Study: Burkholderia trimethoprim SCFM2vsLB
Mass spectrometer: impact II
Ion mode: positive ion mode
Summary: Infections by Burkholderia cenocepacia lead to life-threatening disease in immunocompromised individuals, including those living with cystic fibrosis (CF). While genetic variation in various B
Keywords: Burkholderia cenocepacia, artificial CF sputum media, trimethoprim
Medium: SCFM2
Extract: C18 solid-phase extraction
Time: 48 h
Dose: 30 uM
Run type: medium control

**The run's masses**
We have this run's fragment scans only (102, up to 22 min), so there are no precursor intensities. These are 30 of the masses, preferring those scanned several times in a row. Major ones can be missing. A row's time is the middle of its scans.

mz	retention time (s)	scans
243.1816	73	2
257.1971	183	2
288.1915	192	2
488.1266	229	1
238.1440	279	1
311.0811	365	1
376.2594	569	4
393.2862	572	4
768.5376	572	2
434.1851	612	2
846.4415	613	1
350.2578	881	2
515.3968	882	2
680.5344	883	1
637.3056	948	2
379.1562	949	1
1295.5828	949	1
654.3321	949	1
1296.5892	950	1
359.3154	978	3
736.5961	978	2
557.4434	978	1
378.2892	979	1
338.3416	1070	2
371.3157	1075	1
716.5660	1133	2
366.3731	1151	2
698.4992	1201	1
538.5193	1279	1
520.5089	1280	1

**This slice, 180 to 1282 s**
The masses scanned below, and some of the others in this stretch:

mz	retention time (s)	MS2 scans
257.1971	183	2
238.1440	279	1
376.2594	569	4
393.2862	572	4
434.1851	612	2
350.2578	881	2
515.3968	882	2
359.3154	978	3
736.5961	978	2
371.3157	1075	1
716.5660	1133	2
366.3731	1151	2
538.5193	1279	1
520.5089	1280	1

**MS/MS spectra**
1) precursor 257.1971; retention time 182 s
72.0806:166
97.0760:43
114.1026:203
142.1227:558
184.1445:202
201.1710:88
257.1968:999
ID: C12H25N4O2+; most likely C12H24N4O2 as [M+H]+. No structure assigned.
Peak formulas, by exact mass: 257.1968 = precursor; 201.1710 = C9H21N4O+ (loss of C3H4O); 184.1445 = C9H18N3O+ (loss of C3H7NO); 142.1227 = C8H16NO+ (loss of C4H9N3O); 114.1026 = C5H12N3+ (loss of C7H13NO2); 97.0760 = C5H9N2+ (loss of C7H16N2O2); 72.0806 = C4H10N+ (loss of C8H15N3O2)

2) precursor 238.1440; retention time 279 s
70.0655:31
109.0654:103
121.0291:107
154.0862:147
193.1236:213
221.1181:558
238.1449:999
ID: Ion formula C13H20NO3+; adduct and structure open.
Peak formulas, by exact mass: 238.1449 = precursor; 221.1181 = C13H17O3+ (loss of NH3); 193.1236 = C12H17O2+ (loss of CH3NO); 154.0862 = C8H12NO2+ (loss of C5H8O); 121.0291 = C7H5O2+ (loss of C6H15NO); 109.0654 = C7H9O+ (loss of C6H11NO2); 70.0655 = C4H8N+ (loss of C9H12O3)

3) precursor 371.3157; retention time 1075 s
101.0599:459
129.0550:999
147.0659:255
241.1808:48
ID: Ion formula C22H43O4+; adduct and structure open.
Peak formulas, by exact mass: 241.1808 = C14H25O3+ (loss of C8H18O); 147.0659 = C6H11O4+; 129.0550 = C6H9O3+; 101.0599 = C5H9O2+

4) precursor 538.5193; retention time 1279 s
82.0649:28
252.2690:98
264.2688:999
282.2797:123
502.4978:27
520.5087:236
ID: Level 3: Cer 18:1;O2/16:0 | C34H67NO3 | [M+H]+.
Peak formulas, by exact mass: 520.5087 = C34H66NO2+ (loss of H2O); 282.2797 = C18H36NO+; 264.2688 = C18H34N+; 252.2690 = C17H34N+

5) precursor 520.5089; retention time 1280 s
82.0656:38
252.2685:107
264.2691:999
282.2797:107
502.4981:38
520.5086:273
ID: Appears at about the same time as scan 4, and the two masses fit one molecule, C34H67NO3, as [M+H]+ there and [M+H-H2O]+ here. That would make the ion C34H66NO2+.
Peak formulas, by exact mass: 520.5086 = precursor; 282.2797 = C18H36NO+; 264.2691 = C18H34N+; 252.2685 = C17H34N+

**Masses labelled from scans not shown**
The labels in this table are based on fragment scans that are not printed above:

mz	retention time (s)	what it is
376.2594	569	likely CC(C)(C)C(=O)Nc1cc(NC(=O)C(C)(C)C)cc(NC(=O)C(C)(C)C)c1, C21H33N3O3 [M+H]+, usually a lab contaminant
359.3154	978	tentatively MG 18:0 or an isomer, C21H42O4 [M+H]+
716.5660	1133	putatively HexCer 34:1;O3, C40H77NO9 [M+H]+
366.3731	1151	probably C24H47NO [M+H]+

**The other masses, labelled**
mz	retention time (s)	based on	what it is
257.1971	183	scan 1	probably C12H24N4O2 [M+H]+
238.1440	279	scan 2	C13H20NO3+
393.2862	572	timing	probably [M+NH4]+ of the molecule that gives 376.2594 (C21H33N3O3), usually a lab contaminant
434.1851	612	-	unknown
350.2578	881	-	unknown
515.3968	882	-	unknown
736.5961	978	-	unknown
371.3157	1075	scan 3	C22H43O4+
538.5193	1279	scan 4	Cer 18:1;O2/16:0, C34H67NO3 [M+H]+
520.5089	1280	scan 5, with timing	probably [M+H-H2O]+ of the molecule that gives 538.5193 (Cer 18:1;O2/16:0)

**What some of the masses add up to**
- At 569 s, 2 masses probably come from one molecule, likely CC(C)(C)C(=O)Nc1cc(NC(=O)C(C)(C)C)cc(NC(=O)C(C)(C)C)c1 (C21H33N3O3), usually a lab contaminant: 376.2594 [M+H]+ and 393.2862 [M+NH4]+.
- At 1279 s, 2 masses probably come from one molecule, Cer 18:1;O2/16:0 (C34H67NO3): 538.5193 [M+H]+ and 520.5089 [M+H-H2O]+.